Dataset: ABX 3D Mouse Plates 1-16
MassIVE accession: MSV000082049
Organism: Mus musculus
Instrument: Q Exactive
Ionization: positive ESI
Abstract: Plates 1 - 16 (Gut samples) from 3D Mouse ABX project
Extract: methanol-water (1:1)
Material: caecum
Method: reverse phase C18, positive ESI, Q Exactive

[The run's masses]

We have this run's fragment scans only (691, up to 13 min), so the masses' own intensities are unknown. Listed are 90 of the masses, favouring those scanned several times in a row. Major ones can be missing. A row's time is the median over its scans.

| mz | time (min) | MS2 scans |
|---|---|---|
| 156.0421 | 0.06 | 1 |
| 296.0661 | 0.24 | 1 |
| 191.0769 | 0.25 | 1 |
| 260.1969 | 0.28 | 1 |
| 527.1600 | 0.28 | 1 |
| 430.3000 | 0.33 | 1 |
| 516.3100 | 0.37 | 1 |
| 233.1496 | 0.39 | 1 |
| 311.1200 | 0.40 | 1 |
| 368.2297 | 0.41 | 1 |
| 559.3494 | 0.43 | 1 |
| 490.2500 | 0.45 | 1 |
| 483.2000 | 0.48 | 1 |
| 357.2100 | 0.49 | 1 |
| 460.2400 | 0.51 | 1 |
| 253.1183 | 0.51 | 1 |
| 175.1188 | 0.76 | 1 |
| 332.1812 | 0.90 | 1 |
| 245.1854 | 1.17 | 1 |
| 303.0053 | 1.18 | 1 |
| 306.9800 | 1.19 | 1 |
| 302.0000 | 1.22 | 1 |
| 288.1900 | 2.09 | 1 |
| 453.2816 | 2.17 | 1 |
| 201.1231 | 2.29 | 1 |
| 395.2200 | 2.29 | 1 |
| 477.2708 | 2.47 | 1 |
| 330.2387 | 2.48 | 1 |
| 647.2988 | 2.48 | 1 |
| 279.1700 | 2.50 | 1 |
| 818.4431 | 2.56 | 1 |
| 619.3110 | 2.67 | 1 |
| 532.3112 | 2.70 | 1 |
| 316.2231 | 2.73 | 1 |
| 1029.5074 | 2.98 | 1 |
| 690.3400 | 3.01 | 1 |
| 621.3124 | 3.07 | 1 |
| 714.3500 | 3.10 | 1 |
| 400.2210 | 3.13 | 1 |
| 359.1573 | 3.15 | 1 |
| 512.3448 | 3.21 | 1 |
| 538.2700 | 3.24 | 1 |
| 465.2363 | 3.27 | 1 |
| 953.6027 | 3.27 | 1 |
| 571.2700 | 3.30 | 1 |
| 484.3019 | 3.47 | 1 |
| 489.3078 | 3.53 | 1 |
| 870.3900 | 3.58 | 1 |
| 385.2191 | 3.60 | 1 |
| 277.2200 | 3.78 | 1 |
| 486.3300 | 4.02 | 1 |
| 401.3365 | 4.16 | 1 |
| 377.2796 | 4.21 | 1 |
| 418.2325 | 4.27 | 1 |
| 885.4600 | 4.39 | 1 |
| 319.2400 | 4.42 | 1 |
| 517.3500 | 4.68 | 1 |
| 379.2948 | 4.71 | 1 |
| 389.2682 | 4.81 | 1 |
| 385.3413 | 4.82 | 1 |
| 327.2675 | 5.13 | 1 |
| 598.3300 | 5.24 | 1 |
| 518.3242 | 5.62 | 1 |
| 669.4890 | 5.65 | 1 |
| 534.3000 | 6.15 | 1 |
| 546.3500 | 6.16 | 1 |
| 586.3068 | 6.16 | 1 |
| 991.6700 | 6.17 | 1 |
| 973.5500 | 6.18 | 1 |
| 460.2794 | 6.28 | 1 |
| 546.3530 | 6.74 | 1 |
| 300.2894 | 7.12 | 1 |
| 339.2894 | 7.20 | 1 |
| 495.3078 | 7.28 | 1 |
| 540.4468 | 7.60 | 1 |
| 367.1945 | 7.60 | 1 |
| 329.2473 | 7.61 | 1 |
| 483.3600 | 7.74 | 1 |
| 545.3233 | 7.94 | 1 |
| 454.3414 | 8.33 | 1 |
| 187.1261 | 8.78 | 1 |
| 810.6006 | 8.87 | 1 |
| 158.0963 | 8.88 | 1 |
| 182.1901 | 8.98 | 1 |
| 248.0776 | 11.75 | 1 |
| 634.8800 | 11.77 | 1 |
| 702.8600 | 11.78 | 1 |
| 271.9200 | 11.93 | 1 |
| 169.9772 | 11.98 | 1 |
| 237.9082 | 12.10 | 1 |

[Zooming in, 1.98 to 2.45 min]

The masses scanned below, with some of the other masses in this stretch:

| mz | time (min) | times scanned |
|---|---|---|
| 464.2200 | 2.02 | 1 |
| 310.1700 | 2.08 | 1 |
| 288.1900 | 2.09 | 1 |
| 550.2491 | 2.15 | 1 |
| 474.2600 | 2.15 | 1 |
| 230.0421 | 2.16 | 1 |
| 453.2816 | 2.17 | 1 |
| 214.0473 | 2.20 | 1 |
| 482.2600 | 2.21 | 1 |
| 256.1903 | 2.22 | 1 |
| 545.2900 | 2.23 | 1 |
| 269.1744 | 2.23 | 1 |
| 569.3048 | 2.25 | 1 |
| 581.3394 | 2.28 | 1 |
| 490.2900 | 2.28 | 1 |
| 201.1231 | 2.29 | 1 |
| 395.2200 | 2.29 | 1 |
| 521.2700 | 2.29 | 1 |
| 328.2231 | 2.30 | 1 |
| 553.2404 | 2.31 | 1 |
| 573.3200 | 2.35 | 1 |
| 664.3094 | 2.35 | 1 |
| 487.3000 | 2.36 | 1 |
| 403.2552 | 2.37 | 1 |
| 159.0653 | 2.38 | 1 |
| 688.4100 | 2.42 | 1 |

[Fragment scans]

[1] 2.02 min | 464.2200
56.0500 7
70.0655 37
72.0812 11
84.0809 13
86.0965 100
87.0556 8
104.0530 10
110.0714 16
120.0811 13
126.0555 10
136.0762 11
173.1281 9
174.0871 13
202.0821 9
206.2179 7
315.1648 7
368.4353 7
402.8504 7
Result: Fragments with one fitting formula: 174.0871 C6H12N3O3+, 136.0762 C8H10NO+, 126.0555 C6H8NO2+, 120.0811 C8H10N+, 110.0714 C5H8N3+, 87.0556 C3H7N2O+, 86.0965 C5H12N+, 84.0809 C5H10N+, 72.0812 C4H10N+, 70.0655 C4H8N+, 56.0500 C3H6N+. Ranked ion formulas (unconfirmed): C23H34N3O5S+, score 0.08.

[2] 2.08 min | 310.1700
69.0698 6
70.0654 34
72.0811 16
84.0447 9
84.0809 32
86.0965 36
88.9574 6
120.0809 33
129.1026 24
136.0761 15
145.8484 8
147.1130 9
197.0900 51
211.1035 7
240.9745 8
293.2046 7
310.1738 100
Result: Fragments with one fitting formula: 136.0761 C8H10NO+, 129.1026 C6H13N2O+, 120.0809 C8H10N+, 86.0965 C5H12N+, 84.0809 C5H10N+, 84.0447 C4H6NO+, 72.0811 C4H10N+, 70.0654 C4H8N+, 69.0698 C5H9+.

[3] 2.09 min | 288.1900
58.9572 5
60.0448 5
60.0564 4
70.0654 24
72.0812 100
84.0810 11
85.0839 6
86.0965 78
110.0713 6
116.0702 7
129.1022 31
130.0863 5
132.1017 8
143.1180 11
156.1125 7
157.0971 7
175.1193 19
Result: Ion formula probably C13H26N3O4+. This scan alone may not settle the call. Estimated probability 0.52.
Peak assignments:
  60.0448 C2H6NO+
  70.0654 C4H8N+
  72.0812 C4H10N+
  84.0810 C5H10N+
  86.0965 C5H12N+
  110.0713 C5H8N3+
  116.0702 C5H10NO2+
  129.1022 C6H13N2O+
  130.0863 C6H12NO2+
  132.1017 C6H14NO2+
  143.1180 C7H15N2O+
  156.1125 C7H14N3O+
  157.0971 C7H13N2O2+

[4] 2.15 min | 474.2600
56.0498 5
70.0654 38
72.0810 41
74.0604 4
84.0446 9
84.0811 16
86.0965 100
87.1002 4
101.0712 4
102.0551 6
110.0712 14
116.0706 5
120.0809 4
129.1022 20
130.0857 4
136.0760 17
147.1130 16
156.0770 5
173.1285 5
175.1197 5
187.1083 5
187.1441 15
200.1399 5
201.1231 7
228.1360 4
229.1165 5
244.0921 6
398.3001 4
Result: Fragments with one fitting formula: 147.1130 C6H15N2O2+, 136.0760 C8H10NO+, 129.1022 C6H13N2O+, 110.0712 C5H8N3+, 102.0551 C4H8NO2+, 86.0965 C5H12N+, 84.0811 C5H10N+, 84.0446 C4H6NO+, 72.0810 C4H10N+, 70.0654 C4H8N+, 56.0498 C3H6N+. Ranked ion formulas (unconfirmed): C25H36N3O6+, score 0.43.

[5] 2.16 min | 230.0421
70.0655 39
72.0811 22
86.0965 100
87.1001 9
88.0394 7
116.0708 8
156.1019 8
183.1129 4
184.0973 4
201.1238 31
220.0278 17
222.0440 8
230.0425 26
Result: The ion is C10H9NNaO4+. This ion alone may not settle the call. Some main peaks are unassigned, so the spectrum may be mixed.

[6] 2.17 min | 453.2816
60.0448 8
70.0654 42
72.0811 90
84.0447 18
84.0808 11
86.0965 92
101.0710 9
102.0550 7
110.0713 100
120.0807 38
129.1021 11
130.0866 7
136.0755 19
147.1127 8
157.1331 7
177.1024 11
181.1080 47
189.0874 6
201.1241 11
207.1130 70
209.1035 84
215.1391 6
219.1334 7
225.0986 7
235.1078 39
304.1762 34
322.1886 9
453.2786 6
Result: Likely formula C21H36N6O5 ([M+H]+, ion C21H37N6O5+). Estimated probability 0.90.
Peak assignments:
  60.0448 C2H6NO+
  70.0654 C4H8N+
  72.0811 C4H10N+
  84.0447 C4H6NO+
  84.0808 C5H10N+
  86.0965 C5H12N+
  101.0710 C4H9N2O+
  102.0550 C4H8NO2+
  110.0713 C5H8N3+
  120.0807 C8H10N+
  129.1021 C6H13N2O+
  130.0866 C6H12NO2+
  136.0755 C8H10NO+
  147.1127 C6H15N2O2+
  157.1331 C8H17N2O+
  177.1024 C10H13N2O+
  189.0874 C7H13N2O4+
  201.1241 C9H17N2O3+
  207.1130 C11H15N2O2+
  209.1035 C9H13N4O2+
  215.1391 C10H19N2O3+
  219.1334 C9H19N2O4+
  225.0986 C9H13N4O3+
  235.1078 C12H15N2O3+
  304.1762 C15H22N5O2+
  322.1886 C15H24N5O3+
  453.2786 precursor

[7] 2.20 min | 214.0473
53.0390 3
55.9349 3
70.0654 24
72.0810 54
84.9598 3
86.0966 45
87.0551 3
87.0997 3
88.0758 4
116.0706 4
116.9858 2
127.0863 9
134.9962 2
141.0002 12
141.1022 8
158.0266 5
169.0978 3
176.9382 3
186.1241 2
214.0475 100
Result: The ion is C10H9NNaO3+. This ion alone may not settle the call.

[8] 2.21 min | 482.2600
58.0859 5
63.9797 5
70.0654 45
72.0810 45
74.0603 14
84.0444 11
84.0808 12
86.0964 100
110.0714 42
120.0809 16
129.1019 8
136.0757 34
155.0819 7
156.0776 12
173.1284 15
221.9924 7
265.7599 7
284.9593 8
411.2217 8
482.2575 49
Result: Fragments with one fitting formula: 173.1284 C8H17N2O2+, 155.0819 C7H11N2O2+, 136.0757 C8H10NO+, 120.0809 C8H10N+, 110.0714 C5H8N3+, 86.0964 C5H12N+, 84.0808 C5H10N+, 84.0444 C4H6NO+, 74.0603 C3H8NO+, 72.0810 C4H10N+, 70.0654 C4H8N+.

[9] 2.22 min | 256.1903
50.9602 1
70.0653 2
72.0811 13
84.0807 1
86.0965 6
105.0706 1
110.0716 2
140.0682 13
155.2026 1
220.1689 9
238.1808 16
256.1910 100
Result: Ion formula probably C14H26NO3+. This scan alone may not settle the call. Estimated probability 0.84.
Peak assignments:
  70.0653 C4H8N+
  72.0811 C4H10N+
  84.0807 C5H10N+
  86.0965 C5H12N+
  105.0706 C8H9+
  220.1689 C14H22NO+ loss of 2 H2O
  238.1808 C14H24NO2+ loss of H2O
  256.1910 precursor

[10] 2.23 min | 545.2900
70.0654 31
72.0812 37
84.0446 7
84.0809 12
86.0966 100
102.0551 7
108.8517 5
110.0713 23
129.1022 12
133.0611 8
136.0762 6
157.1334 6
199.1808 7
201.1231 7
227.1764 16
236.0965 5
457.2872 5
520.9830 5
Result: Ion formula probably C23H41N6O9+. This scan alone may not settle the call. Estimated probability 0.56.
Peak assignments:
  70.0654 C4H8N+
  72.0812 C4H10N+
  84.0446 C4H6NO+
  84.0809 C5H10N+
  86.0966 C5H12N+
  102.0551 C4H8NO2+
  110.0713 C5H8N3+
  129.1022 C6H13N2O+
  133.0611 C4H9N2O3+
  136.0762 C8H10NO+
  157.1334 C8H17N2O+
  199.1808 C11H23N2O+
  201.1231 C9H17N2O3+
  227.1764 C12H23N2O2+

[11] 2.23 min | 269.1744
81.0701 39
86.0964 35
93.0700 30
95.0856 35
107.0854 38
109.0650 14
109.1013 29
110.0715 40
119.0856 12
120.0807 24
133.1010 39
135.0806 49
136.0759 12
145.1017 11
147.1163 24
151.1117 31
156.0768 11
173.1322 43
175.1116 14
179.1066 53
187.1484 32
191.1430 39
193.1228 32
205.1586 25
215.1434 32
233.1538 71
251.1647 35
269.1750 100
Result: Precursor loses H2O to 251.1647, 2 H2O to 233.1538, 3 H2O to 215.1434, CH2O2 + H2O to 205.1586. Fragments with one fitting formula: 151.1117 C10H15O+, 147.1163 C11H15+, 135.0806 C9H11O+, 133.1010 C10H13+, 120.0807 C8H10N+, 119.0856 C9H11+, 110.0715 C5H8N3+, 109.1013 C8H13+, 109.0650 C7H9O+, 107.0854 C8H11+, 95.0856 C7H11+, 93.0700 C7H9+, 86.0964 C5H12N+, 81.0701 C6H9+.

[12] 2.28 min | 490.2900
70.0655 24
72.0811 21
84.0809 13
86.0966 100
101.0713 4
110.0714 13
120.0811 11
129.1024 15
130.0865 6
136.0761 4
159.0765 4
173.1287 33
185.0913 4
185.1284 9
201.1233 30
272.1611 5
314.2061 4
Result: Fragments with one fitting formula: 173.1287 C8H17N2O2+, 130.0865 C6H12NO2+, 129.1024 C6H13N2O+, 120.0811 C8H10N+, 110.0714 C5H8N3+, 86.0966 C5H12N+, 84.0809 C5H10N+, 72.0811 C4H10N+, 70.0655 C4H8N+. Ranked ion formulas (unconfirmed): C26H40N3O6+, score 0.17.

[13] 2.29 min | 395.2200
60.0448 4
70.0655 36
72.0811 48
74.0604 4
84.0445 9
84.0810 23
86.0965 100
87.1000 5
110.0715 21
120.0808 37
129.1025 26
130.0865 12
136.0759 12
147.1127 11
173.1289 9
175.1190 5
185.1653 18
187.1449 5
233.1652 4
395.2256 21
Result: Fragments with one fitting formula: 173.1289 C8H17N2O2+, 147.1127 C6H15N2O2+, 136.0759 C8H10NO+, 130.0865 C6H12NO2+, 129.1025 C6H13N2O+, 120.0808 C8H10N+, 110.0715 C5H8N3+, 86.0965 C5H12N+, 84.0810 C5H10N+, 84.0445 C4H6NO+, 72.0811 C4H10N+, 70.0655 C4H8N+.

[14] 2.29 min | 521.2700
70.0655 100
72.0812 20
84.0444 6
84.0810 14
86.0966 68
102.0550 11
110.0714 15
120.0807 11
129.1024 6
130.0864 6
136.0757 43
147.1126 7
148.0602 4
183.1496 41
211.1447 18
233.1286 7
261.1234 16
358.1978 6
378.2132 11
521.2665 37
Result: Ranked ion formulas (unconfirmed): C23H41N2O11+, score 0.51. Assuming C23H41N2O11+: peaks explained: 378.2132 C17H32NO8+, 261.1234 C14H17N2O3+, 233.1286 C13H17N2O2+, 211.1447 C11H19N2O2+, 183.1496 C10H19N2O+, 148.0602 C5H10NO4+, 147.1126 C6H15N2O2+, 136.0757 C8H10NO+, 130.0864 C6H12NO2+, 129.1024 C6H13N2O+, 120.0807 C8H10N+, 102.0550 C4H8NO2+, 86.0966 C5H12N+, 84.0810 C5H10N+, 84.0444 C4H6NO+, 72.0812 C4H10N+, 70.0655 C4H8N+.

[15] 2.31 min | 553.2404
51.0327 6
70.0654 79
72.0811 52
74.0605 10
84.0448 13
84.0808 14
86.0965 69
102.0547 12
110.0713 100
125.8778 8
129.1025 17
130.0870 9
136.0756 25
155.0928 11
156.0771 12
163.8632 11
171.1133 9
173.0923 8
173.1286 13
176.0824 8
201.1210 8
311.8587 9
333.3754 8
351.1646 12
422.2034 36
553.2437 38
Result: Fragments with one fitting formula: 173.1286 C8H17N2O2+, 173.0923 C7H13N2O3+, 171.1133 C8H15N2O2+, 155.0928 C6H11N4O+, 136.0756 C8H10NO+, 130.0870 C6H12NO2+, 129.1025 C6H13N2O+, 110.0713 C5H8N3+, 102.0547 C4H8NO2+, 86.0965 C5H12N+, 84.0808 C5H10N+, 84.0448 C4H6NO+, 74.0605 C3H8NO+, 72.0811 C4H10N+, 70.0654 C4H8N+.

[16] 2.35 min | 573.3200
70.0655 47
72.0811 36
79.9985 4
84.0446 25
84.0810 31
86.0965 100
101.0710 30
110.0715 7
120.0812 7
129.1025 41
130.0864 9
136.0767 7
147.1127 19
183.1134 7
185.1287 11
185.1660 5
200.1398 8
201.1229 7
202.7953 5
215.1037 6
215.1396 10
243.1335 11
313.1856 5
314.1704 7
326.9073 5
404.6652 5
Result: Fragments with one fitting formula: 147.1127 C6H15N2O2+, 130.0864 C6H12NO2+, 129.1025 C6H13N2O+, 120.0812 C8H10N+, 110.0715 C5H8N3+, 101.0710 C4H9N2O+, 86.0965 C5H12N+, 84.0810 C5H10N+, 84.0446 C4H6NO+, 72.0811 C4H10N+, 70.0655 C4H8N+.

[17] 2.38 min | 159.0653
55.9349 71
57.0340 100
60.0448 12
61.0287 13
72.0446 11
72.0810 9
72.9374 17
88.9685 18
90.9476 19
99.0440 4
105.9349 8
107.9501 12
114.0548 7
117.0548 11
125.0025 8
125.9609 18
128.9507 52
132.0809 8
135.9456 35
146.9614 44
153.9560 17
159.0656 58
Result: Ion formula probably C7H11O4+. Some main peaks are unassigned, so the spectrum may be mixed.

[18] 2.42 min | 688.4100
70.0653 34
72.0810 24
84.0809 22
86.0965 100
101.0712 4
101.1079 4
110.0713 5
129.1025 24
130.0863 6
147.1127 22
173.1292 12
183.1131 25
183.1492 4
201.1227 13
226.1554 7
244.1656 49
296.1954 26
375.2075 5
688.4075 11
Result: Ion formula probably C31H58N7O8S+. Estimated probability 0.71.
Peak assignments:
  70.0653 C4H8N+
  72.0810 C4H10N+
  84.0809 C5H10N+
  86.0965 C5H12N+
  101.0712 C4H9N2O+
  101.1079 C5H13N2+
  110.0713 C5H8N3+
  129.1025 C6H13N2O+
  130.0863 C6H12NO2+
  147.1127 C6H15N2O2+
  173.1292 C8H17N2O2+
  183.1131 C9H15N2O2+
  183.1492 C10H19N2O+
  201.1227 C9H17N2O3+
  226.1554 C11H20N3O2+
  244.1656 C11H22N3O3+
  688.4075 precursor
Chance of each structure for C31H57N7O8S [M+H]+:
  CCC(C)C(NC(=O)C(NC(=O)C(N)C(C)C)C(C)O)C(=O)NC(CCSC)C(=O)N1CCCC1C(=O)NC(CCCCN)C(=O)O, p=0.21
  none of these, p=0.79

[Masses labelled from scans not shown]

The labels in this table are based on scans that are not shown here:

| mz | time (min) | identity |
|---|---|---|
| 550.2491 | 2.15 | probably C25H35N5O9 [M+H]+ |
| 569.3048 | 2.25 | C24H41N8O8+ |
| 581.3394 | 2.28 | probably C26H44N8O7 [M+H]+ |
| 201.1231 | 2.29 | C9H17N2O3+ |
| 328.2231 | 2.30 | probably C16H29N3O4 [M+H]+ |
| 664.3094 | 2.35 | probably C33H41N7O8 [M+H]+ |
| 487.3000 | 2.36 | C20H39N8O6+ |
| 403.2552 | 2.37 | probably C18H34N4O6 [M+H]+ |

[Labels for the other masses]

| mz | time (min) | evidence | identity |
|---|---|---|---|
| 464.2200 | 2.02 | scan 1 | no label |
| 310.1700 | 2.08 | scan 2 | no label |
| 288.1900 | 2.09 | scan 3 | tentatively C13H26N3O4+ |
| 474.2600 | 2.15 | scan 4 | no label |
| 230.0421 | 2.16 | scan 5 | probably C10H9NNaO4+ (the spectrum may be mixed) |
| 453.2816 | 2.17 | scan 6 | probably C21H36N6O5 [M+H]+ |
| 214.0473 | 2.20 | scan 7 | probably C10H9NNaO3+ |
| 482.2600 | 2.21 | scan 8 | no label |
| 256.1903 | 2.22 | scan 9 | tentatively C14H26NO3+ |
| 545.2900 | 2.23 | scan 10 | tentatively C23H41N6O9+ |
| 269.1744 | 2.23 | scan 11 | no label |
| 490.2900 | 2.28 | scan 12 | no label |
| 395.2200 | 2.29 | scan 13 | no label |
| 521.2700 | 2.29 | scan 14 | no label |
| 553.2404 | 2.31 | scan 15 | no label |
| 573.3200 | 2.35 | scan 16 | no label |
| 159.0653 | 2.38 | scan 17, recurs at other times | tentatively C7H11O4+ (the spectrum may be mixed) (perhaps background, or a peak's tail) |
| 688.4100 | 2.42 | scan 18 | tentatively C31H58N7O8S+ |